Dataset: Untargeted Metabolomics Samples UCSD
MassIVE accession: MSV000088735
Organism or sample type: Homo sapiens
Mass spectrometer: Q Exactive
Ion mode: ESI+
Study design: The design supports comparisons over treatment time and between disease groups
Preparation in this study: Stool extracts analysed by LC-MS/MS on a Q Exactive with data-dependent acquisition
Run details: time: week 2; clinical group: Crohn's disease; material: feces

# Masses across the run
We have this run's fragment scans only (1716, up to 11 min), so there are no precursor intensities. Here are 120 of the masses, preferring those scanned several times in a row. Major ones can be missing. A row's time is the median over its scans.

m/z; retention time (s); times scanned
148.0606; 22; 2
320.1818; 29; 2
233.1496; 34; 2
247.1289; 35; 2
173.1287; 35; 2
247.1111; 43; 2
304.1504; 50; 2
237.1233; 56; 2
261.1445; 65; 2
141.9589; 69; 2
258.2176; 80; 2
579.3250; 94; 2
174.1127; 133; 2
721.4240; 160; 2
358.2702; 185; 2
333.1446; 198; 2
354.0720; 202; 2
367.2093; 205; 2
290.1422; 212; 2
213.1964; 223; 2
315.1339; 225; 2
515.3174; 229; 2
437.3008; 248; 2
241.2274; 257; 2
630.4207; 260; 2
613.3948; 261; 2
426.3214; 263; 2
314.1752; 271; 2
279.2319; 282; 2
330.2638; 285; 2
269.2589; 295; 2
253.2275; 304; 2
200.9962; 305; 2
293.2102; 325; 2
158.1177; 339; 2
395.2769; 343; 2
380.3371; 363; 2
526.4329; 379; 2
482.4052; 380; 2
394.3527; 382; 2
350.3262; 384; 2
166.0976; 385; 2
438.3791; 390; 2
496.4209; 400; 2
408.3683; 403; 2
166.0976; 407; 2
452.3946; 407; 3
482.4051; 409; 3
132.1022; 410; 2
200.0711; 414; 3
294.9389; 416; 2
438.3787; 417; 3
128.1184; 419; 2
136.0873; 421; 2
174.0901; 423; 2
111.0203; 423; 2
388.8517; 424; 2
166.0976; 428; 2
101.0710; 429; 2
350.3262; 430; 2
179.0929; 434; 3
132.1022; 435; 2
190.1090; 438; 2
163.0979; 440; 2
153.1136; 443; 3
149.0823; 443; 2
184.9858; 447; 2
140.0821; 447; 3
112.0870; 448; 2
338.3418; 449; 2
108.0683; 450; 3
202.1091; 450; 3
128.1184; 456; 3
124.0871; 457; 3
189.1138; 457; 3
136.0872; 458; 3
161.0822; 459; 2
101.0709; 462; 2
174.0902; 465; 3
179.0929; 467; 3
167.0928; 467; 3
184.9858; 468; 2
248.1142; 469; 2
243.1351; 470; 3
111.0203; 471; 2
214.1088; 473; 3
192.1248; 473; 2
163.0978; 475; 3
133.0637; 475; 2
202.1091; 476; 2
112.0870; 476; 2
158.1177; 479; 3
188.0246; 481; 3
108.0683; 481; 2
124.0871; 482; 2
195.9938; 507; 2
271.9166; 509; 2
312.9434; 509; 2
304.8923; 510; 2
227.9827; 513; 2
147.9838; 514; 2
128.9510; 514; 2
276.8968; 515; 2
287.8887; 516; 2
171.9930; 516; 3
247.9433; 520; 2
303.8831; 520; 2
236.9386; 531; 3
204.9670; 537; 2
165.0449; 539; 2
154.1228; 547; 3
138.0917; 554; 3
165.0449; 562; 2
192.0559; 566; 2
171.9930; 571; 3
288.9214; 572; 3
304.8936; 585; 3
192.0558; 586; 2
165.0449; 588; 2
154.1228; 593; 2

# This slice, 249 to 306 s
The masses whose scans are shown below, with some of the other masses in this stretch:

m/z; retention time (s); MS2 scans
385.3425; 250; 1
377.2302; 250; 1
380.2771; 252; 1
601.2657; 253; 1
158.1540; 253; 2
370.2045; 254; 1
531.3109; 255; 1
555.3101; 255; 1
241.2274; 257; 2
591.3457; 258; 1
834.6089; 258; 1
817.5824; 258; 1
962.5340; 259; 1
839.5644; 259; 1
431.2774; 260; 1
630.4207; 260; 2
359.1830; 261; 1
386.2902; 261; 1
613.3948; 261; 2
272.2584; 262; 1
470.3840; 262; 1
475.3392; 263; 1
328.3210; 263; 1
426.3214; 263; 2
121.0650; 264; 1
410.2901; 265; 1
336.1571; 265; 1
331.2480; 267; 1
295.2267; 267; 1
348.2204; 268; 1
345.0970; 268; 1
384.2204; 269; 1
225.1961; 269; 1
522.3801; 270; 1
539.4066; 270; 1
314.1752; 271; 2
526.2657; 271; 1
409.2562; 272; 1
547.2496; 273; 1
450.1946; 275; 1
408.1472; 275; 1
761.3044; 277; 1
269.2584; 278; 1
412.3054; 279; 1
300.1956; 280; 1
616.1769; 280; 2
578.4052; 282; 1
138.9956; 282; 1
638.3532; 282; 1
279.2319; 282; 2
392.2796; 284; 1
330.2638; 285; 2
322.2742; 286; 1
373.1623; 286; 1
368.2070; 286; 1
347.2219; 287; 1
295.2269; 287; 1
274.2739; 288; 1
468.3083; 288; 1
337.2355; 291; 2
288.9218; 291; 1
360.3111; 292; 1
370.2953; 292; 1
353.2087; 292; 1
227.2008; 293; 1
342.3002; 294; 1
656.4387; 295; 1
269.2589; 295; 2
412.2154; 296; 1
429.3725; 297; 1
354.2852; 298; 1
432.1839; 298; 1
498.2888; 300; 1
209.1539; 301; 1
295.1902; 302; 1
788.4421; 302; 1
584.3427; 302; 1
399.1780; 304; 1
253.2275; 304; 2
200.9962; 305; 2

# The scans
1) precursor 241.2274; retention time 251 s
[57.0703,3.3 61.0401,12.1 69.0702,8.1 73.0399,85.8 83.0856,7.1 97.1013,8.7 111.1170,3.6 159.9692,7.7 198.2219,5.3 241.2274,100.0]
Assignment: C14H29N2O+; most likely C14H28N2O as [M+H]+. No structure assigned. (p = 0.88).
Ranked candidates for C14H28N2O [M+H]+:
  4-undecylimidazolidin-2-one, CCCCCCCCCCCC1CNC(=O)N1 0.08
  5,5-dipentyl-1,3-diazinan-2-one, CCCCCC1(CCCCC)CNC(=O)NC1 0.07
  4,5,6-tri(propan-2-yl)-1,3-diazepan-2-one, CC(C)C1CNC(=O)NC(C(C)C)C1C(C)C 0.04
  CCCCCC1(CCCCC)CCNC(=O)N1 (in silico) 0.03
  not listed 0.78
Fragment ions:
  69.0702: C5H9+
  73.0399: C2H5N2O+
  83.0856: C6H11+
  97.1013: C7H13+
  111.1170: C8H15+
  198.2219: C13H28N+ (loss of HNCO)
  241.2274: C14H29N2O+ precursor

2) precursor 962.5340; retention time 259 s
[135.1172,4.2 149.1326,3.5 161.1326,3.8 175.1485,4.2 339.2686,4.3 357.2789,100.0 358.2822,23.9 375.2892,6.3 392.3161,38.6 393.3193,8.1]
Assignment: Tentatively CC(CCC(=O)O)C1CCC2C3CCC4CC(OS(=O)(=O)O)CCC4(C)C3CC(O)C12C or a related isomer (C24H40O7S, [2M+NH4]+). This ion alone may not settle the call. (p = 0.68).
Fragment ions:
  135.1172: C10H15+
  175.1485: C13H19+
  339.2686: C24H35O+
  357.2789: C24H37O2+
  375.2892: C24H39O3+
  392.3161: C24H42NO3+

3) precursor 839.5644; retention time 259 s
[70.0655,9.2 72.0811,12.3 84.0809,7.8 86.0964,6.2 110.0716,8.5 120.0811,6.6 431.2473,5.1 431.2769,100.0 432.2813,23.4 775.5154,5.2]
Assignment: The ion is C48H80NaO10+. This scan alone may not settle the call. (p = 0.97).
Fragment ions:
  431.2769: C24H40NaO5+

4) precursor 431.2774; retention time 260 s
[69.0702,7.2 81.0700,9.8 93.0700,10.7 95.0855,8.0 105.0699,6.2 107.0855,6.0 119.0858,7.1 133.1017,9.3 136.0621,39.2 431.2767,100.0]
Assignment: Ion formula probably C24H40NaO5+. This scan alone may not settle the call. (p = 0.83).
Fragment ions:
  69.0702: C5H9+
  81.0700: C6H9+
  93.0700: C7H9+
  95.0855: C7H11+
  105.0699: C8H9+
  107.0855: C8H11+
  119.0858: C9H11+
  133.1017: C10H13+
  431.2767: C24H40NaO5+ precursor

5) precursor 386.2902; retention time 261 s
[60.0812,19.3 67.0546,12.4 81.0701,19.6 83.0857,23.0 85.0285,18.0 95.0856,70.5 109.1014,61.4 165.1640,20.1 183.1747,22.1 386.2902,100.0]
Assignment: C21H40NO5+; most likely C21H39NO5 as [M+H]+. No structure assigned. (p = 0.84).
Fragment ions:
  60.0812: C3H10N+
  67.0546: C5H7+
  81.0701: C6H9+
  83.0857: C6H11+
  85.0285: C4H5O2+
  95.0856: C7H11+
  109.1014: C8H13+
  165.1640: C12H21+
  183.1747: C12H23O+
  386.2902: C21H40NO5+ precursor

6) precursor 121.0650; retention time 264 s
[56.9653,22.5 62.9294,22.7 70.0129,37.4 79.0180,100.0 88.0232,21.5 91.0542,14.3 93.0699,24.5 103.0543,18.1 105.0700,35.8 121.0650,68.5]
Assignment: The ion is C8H9O+. (p = 0.97).
Fragment ions:
  79.0180: C5H3O+ (loss of C3H6)
  91.0542: C7H7+ (loss of CH2O)
  93.0699: C7H9+ (loss of CO)
  103.0543: C8H7+ (loss of H2O)
  121.0650: C8H9O+ precursor

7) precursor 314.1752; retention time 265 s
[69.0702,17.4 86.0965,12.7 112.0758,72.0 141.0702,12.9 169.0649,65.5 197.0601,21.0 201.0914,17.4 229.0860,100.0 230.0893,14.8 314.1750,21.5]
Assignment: The ion is C19H24NO3+. (p = 1.00). Class: Phenols.
Fragment ions:
  69.0702: C5H9+
  86.0965: C5H12N+
  112.0758: C6H10NO+
  141.0702: C11H9+
  169.0649: C12H9O+
  197.0601: C13H9O2+
  201.0914: C13H13O2+
  229.0860: C14H13O3+ (loss of C5H11N)
  314.1750: C19H24NO3+ precursor

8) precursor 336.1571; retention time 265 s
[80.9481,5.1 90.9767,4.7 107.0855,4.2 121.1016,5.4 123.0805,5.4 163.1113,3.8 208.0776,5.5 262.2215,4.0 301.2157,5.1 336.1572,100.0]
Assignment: The ion is C19H23NNaO3+. This ion alone may not settle the call.

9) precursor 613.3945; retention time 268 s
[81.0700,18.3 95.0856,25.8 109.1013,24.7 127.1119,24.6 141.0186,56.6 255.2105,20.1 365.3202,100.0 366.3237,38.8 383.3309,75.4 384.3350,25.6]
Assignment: Ion formula probably C33H57O10+. (p = 0.58). Class: Steroids and steroid derivatives.
Ranked candidates for C33H56O10 [M+H]+:
  cholestane-3,7,12,25-tetrol-3-glucuronide, CC(CCCC(C)(C)O)C1CCC2C3C(O)CC4CC(OC5OC(C(=O)O)C(O)C(O)C5O)CCC4(C)C3CC(O)C12C 0.15
  not listed 0.85
Fragment ions:
  81.0700: C6H9+
  95.0856: C7H11+
  109.1013: C8H13+
  127.1119: C8H15O+
  141.0186: C6H5O4+
  255.2105: C19H27+
  383.3309: C27H43O+

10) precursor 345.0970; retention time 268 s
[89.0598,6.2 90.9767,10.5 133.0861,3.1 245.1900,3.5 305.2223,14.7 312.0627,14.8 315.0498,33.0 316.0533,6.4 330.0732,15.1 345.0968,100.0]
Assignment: C18H17O7+; most likely C18H16O7 as [M+H]+. No structure assigned. (p = 0.82). Class: Flavonoids.
Ranked candidates for C18H16O7 [M+H]+:
  Cirsilineol, COc1cc(-c2cc(=O)c3c(O)c(OC)c(OC)cc3o2)ccc1O 0.09
  Xanthomicrol, COc1c(OC)c(O)c2c(=O)cc(-c3ccc(O)cc3)oc2c1OC 0.08
  Nevadensin, COc1ccc(-c2cc(=O)c3c(O)c(OC)c(O)c(OC)c3o2)cc1 0.05
  Tambulin, COc1ccc(-c2oc3c(OC)c(OC)cc(O)c3c(=O)c2O)cc1 0.04
  not listed 0.74
Fragment ions:
  89.0598: C4H9O2+
  312.0627: C17H12O6+•
  315.0498: C16H11O7+ (loss of C2H6)
  330.0732: C17H14O7+•
  345.0968: C18H17O7+ precursor

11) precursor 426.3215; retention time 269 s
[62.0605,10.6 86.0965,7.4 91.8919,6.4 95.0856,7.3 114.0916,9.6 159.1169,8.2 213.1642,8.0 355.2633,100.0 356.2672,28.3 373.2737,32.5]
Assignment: The ion is C24H44NO5+. (p = 1.00). Class: Steroids and steroid derivatives.
Fragment ions:
  95.0856: C7H11+
  159.1169: C12H15+
  213.1642: C16H21+
  355.2633: C24H35O2+
  373.2737: C24H37O3+ (loss of 2 H2O + NH3)

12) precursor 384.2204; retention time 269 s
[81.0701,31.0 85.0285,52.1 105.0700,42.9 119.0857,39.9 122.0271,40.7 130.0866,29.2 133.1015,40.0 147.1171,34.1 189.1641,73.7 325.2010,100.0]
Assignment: Ion formula probably C20H34NO4S+. This scan alone may not settle the call. (p = 0.71).
Fragment ions:
  81.0701: C6H9+
  85.0285: C4H5O2+
  105.0700: C8H9+
  119.0857: C9H11+
  122.0271: C3H8NO2S+
  130.0866: C6H12NO2+
  133.1015: C10H13+
  147.1171: C11H15+
  189.1641: C14H21+

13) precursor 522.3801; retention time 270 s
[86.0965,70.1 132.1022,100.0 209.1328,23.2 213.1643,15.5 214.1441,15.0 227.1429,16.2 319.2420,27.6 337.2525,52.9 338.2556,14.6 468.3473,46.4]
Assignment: [M+H]+ of C30H51NO6: Leucocholic acid, CC(C)CC(NC(=O)CCC(C)C1CCC2C3C(O)CC4CC(O)CCC4(C)C3CC(O)C12C)C(=O)O, or an isomer much like it. (p = 0.94). Class: Steroids and steroid derivatives.
Ranked candidates for C30H51NO6 [M+H]+:
  Leucocholic acid, CC(C)CC(NC(=O)CCC(C)C1CCC2C3C(O)CC4CC(O)CCC4(C)C3CC(O)C12C)C(=O)O 0.08
  Ile-CA, CCC(C)C(NC(=O)CCC(C)C1CCC2C3C(O)CC4CC(O)CCC4(C)C3CC(O)C12C)C(=O)O 0.06
  CC(CCC(=O)NCCCCCC(=O)O)C1CCC2C3C(O)CC4CC(O)CCC4(C)C3CC(O)C12C 0.06
  CCC(C)C(NC(=O)CCC(C)C1CCC2C3CC(O)C4CC(O)CCC4(C)C3CC(O)C12C)C(=O)O 0.03
  COC(=O)C(NC(=O)CCC(C)C1CCC2C3C(O)CC4CC(O)CCC4(C)C3CC(O)C12C)C(C)C 0.03
  not listed 0.74
Fragment ions:
  86.0965: C5H12N+
  132.1022: C6H14NO2+
  209.1328: C16H17+
  213.1643: C16H21+
  214.1441: C11H20NO3+
  227.1429: C16H19O+
  468.3473: C30H46NO3+ (loss of 3 H2O)

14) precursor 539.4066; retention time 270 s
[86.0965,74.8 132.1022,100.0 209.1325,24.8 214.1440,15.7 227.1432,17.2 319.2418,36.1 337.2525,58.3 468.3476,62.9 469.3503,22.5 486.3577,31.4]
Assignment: Elutes with scan 13, and together they fit one molecule, C30H51NO6, as [M+H]+ there and [M+NH4]+ here. Likely Leucocholic acid, CC(C)CC(NC(=O)CCC(C)C1CCC2C3C(O)CC4CC(O)CCC4(C)C3CC(O)C12C)C(=O)O or a close isomer (C30H51NO6, [M+NH4]+). (p = 0.81). Class: Steroids and steroid derivatives.
Fragment ions:
  86.0965: C5H12N+
  132.1022: C6H14NO2+
  209.1325: C16H17+
  214.1440: C11H20NO3+
  227.1432: C16H19O+
  468.3476: C30H46NO3+
  486.3577: C30H48NO4+ (loss of 2 H2O + NH3)

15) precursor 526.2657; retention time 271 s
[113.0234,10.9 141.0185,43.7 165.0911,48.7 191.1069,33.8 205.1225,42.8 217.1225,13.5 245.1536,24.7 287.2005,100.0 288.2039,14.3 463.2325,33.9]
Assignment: C26H40NO10+; most likely C26H36O10 as [M+NH4]+. No structure assigned. (p = 0.85). Class: Prenol lipids.
Fragment ions:
  113.0234: C5H5O3+
  141.0185: C6H5O4+
  165.0911: C10H13O2+
  191.1069: C12H15O2+
  205.1225: C13H17O2+
  217.1225: C14H17O2+
  245.1536: C16H21O2+
  287.2005: C19H27O2+
  463.2325: C25H35O8+ (loss of CH5NO2)

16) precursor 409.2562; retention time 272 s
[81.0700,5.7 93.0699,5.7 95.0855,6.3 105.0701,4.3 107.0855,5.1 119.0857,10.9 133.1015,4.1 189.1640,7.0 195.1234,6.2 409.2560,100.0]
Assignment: By mass alone: 133.1015 C10H13+, 119.0857 C9H11+, 107.0855 C8H11+, 105.0701 C8H9+, 95.0855 C7H11+, 93.0699 C7H9+, 81.0700 C6H9+. No formula scored well. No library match.

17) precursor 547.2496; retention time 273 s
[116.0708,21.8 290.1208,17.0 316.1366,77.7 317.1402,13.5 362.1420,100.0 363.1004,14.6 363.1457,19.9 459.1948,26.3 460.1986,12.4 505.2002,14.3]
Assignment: By mass alone: 116.0708 C5H10NO2+. No formula scored well. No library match.

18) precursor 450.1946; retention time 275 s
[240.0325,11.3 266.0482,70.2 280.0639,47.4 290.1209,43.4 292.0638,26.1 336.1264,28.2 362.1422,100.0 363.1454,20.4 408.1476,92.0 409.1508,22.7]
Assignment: Ion formula probably C23H32NO6S+. (p = 0.75).
Fragment ions:
  240.0325: C10H10NO4S+
  266.0482: C12H12NO4S+
  280.0639: C13H14NO4S+
  290.1209: C16H20NO2S+
  292.0638: C14H14NO4S+
  336.1264: C17H22NO4S+
  362.1422: C19H24NO4S+ (loss of C4H8O2)
  408.1476: C20H26NO6S+ (loss of C3H6)

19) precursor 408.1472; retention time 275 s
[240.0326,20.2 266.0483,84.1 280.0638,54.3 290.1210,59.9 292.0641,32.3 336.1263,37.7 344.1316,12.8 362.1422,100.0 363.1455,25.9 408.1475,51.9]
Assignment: Losses from the precursor: CH2O2 to 362.1422, CH2O2 + H2O to 344.1316. Candidate ion formulas, none certain: C20H26NO6S+, score 0.55. If right, neutral C20H25NO6S, [M+H]+. Under C20H26NO6S+: assigned ions: 362.1422 C19H24NO4S+, 344.1316 C19H22NO3S+, 336.1263 C17H22NO4S+, 292.0641 C14H14NO4S+, 290.1210 C16H20NO2S+, 280.0638 C13H14NO4S+, 266.0483 C12H12NO4S+, 240.0326 C10H10NO4S+. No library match.

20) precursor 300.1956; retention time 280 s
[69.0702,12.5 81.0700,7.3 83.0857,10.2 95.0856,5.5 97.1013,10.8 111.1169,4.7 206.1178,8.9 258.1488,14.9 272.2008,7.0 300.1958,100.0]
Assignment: C19H26NO2+; most likely C19H25NO2 as [M+H]+. No structure assigned. (p = 0.82).
Fragment ions:
  69.0702: C5H9+
  81.0700: C6H9+
  83.0857: C6H11+
  95.0856: C7H11+
  97.1013: C7H13+
  111.1169: C8H15+
  206.1178: C12H16NO2+ (loss of C7H10)
  258.1488: C16H20NO2+ (loss of C3H6)
  272.2008: C18H26NO+ (loss of CO)
  300.1958: C19H26NO2+ precursor

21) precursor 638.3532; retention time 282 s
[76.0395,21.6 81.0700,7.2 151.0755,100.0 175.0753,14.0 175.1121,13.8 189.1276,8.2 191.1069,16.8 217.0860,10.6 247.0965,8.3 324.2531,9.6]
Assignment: C33H52NO11+; most likely C33H51NO11 as [M+H]+. No structure assigned. (p = 0.75).
Fragment ions:
  76.0395: C2H6NO2+
  81.0700: C6H9+
  151.0755: C9H11O2+
  175.0753: C11H11O2+
  175.1121: C12H15O+
  189.1276: C13H17O+
  191.1069: C12H15O2+
  217.0860: C13H13O3+
  247.0965: C14H15O4+
  324.2531: C19H34NO3+

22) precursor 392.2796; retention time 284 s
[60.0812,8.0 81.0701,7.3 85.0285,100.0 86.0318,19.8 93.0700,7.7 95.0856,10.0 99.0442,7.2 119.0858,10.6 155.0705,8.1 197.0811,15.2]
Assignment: Ion formula probably C23H38NO4+. (p = 0.81).
Fragment ions:
  60.0812: C3H10N+
  81.0701: C6H9+
  85.0285: C4H5O2+
  93.0700: C7H9+
  95.0856: C7H11+
  99.0442: C5H7O2+
  119.0858: C9H11+
  155.0705: C8H11O3+
  197.0811: C10H13O4+

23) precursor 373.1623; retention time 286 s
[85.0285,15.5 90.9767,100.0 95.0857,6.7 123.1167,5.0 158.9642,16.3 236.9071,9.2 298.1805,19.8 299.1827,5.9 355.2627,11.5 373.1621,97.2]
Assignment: The ion is C19H26NaO6+. This ion alone may not settle the call. Much of the strong signal is not assigned to this ion.

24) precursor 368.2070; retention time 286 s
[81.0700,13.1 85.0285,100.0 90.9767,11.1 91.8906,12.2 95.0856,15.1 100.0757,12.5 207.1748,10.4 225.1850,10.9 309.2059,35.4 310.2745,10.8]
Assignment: A weak lead: CAR 12:4;O2, C19H29NO6, [M+H]+. (p = 0.60).
Fragment ions:
  81.0700: C6H9+
  85.0285: C4H5O2+
  95.0856: C7H11+
  100.0757: C5H10NO+
  207.1748: C14H23O+
  225.1850: C14H25O2+
  309.2059: C18H29O4+ (loss of CHNO2)

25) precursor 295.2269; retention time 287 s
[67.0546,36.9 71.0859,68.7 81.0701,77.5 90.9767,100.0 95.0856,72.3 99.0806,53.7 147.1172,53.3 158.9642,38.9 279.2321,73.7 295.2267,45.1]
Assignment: C18H31O3+; most likely C18H30O3 as [M+H]+. No structure assigned. (p = 0.80).
Fragment ions:
  67.0546: C5H7+
  71.0859: C5H11+
  81.0701: C6H9+
  95.0856: C7H11+
  99.0806: C6H11O+
  147.1172: C11H15+
  295.2267: C18H31O3+ precursor

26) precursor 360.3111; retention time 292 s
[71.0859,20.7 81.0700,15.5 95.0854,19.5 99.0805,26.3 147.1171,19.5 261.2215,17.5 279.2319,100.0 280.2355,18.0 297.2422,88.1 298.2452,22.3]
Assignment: C20H42NO4+; most likely C20H38O4 as [M+NH4]+. No structure assigned. (p = 0.90). Class: Fatty Acyls.
Fragment ions:
  71.0859: C5H11+
  81.0700: C6H9+
  95.0854: C7H11+
  99.0805: C6H11O+
  147.1171: C11H15+
  261.2215: C18H29O+
  279.2319: C18H31O2+
  297.2422: C18H33O3+

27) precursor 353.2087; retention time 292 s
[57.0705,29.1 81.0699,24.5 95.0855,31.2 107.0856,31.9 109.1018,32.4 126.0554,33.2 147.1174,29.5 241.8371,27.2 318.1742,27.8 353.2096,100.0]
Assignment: The ion is C18H34KO4+. This ion alone may not settle the call. (p = 0.95).
Fragment ions:
  57.0705: C4H9+
  81.0699: C6H9+
  95.0855: C7H11+
  107.0856: C8H11+
  109.1018: C8H13+
  147.1174: C11H15+
  353.2096: C18H34KO4+ precursor

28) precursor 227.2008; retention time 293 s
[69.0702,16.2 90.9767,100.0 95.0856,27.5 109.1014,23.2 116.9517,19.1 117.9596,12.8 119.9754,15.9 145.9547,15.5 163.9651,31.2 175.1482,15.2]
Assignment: C14H27O2+; most likely C14H26O2 as [M+H]+. No structure assigned. Much of the strong signal is not assigned to this ion.

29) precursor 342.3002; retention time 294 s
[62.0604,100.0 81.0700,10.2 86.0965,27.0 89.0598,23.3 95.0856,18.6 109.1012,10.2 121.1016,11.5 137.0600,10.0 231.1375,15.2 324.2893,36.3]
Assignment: A weak lead: NAE 18:1;O, C20H39NO3, [M+H]+. (p = 0.55).
Fragment ions:
  62.0604: C2H8NO+
  81.0700: C6H9+
  86.0965: C5H12N+
  95.0856: C7H11+
  109.1012: C8H13+
  121.1016: C9H13+
  137.0600: C8H9O2+
  324.2893: C20H38NO2+ (loss of H2O)

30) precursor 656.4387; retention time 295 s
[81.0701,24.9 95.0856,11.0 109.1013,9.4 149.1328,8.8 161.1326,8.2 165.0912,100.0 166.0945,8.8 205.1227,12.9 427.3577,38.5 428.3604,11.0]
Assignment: By mass alone: 161.1326 C12H17+, 149.1328 C11H17+, 109.1013 C8H13+, 95.0856 C7H11+, 81.0701 C6H9+. No formula scored well. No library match.

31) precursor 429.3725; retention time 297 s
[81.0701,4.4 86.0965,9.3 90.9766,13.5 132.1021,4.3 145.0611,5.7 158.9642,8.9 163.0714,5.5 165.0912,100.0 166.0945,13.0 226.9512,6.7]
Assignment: C29H49O2+; most likely C29H48O2 as [M+H]+. No structure assigned. (p = 0.72). Class: Prenol lipids.
Ranked candidates:
  Cc1c(C)c2c(c(C)c1O)CCC(C)(C=CCC(C)CCCC(C)CCCC(C)C)O2 as [M+H]+ 0.13
  Cc1c(C)c2c(c(C)c1O)CCC(C)(CCCC(C)CCCC(C)CCCC(C)(C)O)O2 as [M+H-H2O]+ 0.07
  13-hydroxy-alpha-tocopherol, Cc1c(C)c2c(c(C)c1O)CCC(C)(CCCC(C)CCCC(C)CCCC(C)CO)O2 as [M+H-H2O]+ 0.04
  not listed 0.76
Fragment ions:
  81.0701: C6H9+
  165.0912: C10H13O2+

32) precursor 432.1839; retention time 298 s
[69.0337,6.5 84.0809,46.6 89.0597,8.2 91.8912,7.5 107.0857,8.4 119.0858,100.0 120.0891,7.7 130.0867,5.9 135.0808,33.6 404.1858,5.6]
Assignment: By mass alone: 135.0808 C9H11O+, 130.0867 C6H12NO2+, 119.0858 C9H11+, 107.0857 C8H11+, 89.0597 C4H9O2+, 84.0809 C5H10N+, 69.0337 C4H5O+. Often a marker: 84.0809 (lysine or pipecolate immonium); isomers are possible. No formula scored well. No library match.

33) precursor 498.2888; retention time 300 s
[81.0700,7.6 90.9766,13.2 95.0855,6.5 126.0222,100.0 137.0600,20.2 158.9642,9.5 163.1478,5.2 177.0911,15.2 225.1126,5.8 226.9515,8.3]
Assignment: Ion formula probably C26H44NO6S+. (p = 0.75).
Fragment ions:
  81.0700: C6H9+
  95.0855: C7H11+
  126.0222: C2H8NO3S+
  137.0600: C8H9O2+
  163.1478: C12H19+
  177.0911: C11H13O2+
  225.1126: C12H17O4+

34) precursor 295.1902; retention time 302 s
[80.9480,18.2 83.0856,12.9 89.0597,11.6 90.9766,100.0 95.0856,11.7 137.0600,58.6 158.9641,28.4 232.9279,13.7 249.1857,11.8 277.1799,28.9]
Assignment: The ion is C17H27O4+. Much of the strong signal is not assigned to this ion.

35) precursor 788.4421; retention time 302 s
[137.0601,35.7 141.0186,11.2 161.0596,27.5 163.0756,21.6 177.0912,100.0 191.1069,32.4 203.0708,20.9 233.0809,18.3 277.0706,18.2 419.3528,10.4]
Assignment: By mass alone: 141.0186 C6H5O4+, 137.0601 C8H9O2+. No formula scored well. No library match.

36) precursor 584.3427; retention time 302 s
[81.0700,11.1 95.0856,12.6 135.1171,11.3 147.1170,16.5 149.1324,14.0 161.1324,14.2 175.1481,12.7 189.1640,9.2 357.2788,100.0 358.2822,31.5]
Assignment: By mass alone: 161.1324 C12H17+, 149.1324 C11H17+, 147.1170 C11H15+, 135.1171 C10H15+, 95.0856 C7H11+, 81.0700 C6H9+. No formula scored well. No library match.

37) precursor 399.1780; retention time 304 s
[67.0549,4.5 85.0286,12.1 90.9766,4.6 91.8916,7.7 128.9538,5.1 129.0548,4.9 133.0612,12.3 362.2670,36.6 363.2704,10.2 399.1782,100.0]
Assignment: Ion formula probably C21H28NaO6+. This ion alone may not settle the call.

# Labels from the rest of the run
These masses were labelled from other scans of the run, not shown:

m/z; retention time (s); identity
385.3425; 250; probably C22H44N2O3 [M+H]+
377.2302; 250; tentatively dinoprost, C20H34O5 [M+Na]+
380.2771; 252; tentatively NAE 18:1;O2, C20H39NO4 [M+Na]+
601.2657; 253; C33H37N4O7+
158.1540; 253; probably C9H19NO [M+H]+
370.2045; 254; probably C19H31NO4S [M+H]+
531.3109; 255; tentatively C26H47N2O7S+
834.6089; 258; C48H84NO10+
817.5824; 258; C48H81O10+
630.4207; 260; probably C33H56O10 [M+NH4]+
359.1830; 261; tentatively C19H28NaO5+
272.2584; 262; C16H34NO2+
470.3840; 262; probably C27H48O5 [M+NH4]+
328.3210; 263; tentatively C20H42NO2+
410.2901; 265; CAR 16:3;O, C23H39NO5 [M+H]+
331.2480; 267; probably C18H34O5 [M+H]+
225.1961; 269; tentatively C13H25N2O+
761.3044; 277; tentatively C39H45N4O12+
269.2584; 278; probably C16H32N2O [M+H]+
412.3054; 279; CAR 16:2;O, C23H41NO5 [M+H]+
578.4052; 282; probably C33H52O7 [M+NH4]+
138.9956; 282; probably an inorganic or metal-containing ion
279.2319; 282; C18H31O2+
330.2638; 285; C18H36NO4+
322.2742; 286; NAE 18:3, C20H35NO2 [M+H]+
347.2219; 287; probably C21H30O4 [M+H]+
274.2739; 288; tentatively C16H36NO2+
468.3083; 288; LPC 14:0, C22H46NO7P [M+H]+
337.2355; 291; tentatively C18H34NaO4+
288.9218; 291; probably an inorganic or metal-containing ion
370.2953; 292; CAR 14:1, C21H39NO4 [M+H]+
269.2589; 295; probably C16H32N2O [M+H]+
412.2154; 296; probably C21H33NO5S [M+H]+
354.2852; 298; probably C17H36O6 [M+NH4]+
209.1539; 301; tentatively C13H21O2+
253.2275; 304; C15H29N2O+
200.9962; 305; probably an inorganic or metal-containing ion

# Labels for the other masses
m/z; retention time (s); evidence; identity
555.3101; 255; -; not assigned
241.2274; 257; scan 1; probably C14H28N2O [M+H]+
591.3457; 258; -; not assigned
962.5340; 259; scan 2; tentatively CC(CCC(=O)O)C1CCC2C3CCC4CC(OS(=O)(=O)O)CCC4(C)C3CC(O)C12C or an isomer, C24H40O7S [2M+NH4]+
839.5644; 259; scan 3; probably C48H80NaO10+
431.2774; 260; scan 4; tentatively C24H40NaO5+
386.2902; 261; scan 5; probably C21H39NO5 [M+H]+
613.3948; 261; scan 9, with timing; probably [M+H]+ of the molecule that gives 630.4207 (C33H56O10)
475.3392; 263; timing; probably [M+Na]+ of the molecule that gives 470.3840 (C27H48O5)
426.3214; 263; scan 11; C24H44NO5+
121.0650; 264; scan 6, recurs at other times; C8H9O+ (perhaps background, or a peak's tail)
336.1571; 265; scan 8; probably C19H23NNaO3+
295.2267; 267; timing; probably [M+H-2H2O]+ of the molecule that gives 331.2480 (C18H34O5)
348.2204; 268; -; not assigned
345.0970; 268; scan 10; probably C18H16O7 [M+H]+
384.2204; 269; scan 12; tentatively C20H34NO4S+
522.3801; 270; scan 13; Leucocholic acid or an isomer, C30H51NO6 [M+H]+
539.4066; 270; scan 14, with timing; probably [M+NH4]+ of the molecule that gives 522.3801 (Leucocholic acid or an isomer)
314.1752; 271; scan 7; C19H24NO3+
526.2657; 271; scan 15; probably C26H36O10 [M+NH4]+
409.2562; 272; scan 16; not assigned
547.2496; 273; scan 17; not assigned
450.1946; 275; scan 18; tentatively C23H32NO6S+
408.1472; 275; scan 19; not assigned
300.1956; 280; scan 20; probably C19H25NO2 [M+H]+
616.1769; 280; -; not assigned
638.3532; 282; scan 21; probably C33H51NO11 [M+H]+
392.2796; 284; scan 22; tentatively C23H38NO4+
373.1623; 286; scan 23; probably C19H26NaO6+ (the spectrum may be mixed)
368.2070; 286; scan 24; tentatively CAR 12:4;O2, C19H29NO6 [M+H]+
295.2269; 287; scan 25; probably C18H30O3 [M+H]+
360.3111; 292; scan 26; probably C20H38O4 [M+NH4]+
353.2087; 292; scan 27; probably C18H34KO4+
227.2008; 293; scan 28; probably C14H26O2 [M+H]+ (the spectrum may be mixed)
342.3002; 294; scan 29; tentatively NAE 18:1;O, C20H39NO3 [M+H]+
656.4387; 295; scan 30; not assigned
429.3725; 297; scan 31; probably C29H48O2 [M+H]+
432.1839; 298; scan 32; not assigned
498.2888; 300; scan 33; tentatively C26H44NO6S+
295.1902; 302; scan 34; probably C17H27O4+ (the spectrum may be mixed)
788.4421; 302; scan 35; not assigned
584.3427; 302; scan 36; not assigned
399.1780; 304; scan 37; tentatively C21H28NaO6+

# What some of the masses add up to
- At 260 s, 2 masses probably come from one molecule, C33H56O10: 630.4207 [M+NH4]+ and 613.3948 [M+H]+.
- At 262 s, 2 masses probably come from one molecule, C27H48O5: 470.3840 [M+NH4]+ and 475.3392 [M+Na]+.
- At 267 s, 2 masses probably come from one molecule, C18H34O5: 331.2480 [M+H]+ and 295.2267 [M+H-2H2O]+.
- At 270 s, 2 masses probably come from one molecule, Leucocholic acid or an isomer (C30H51NO6): 522.3801 [M+H]+ and 539.4066 [M+NH4]+.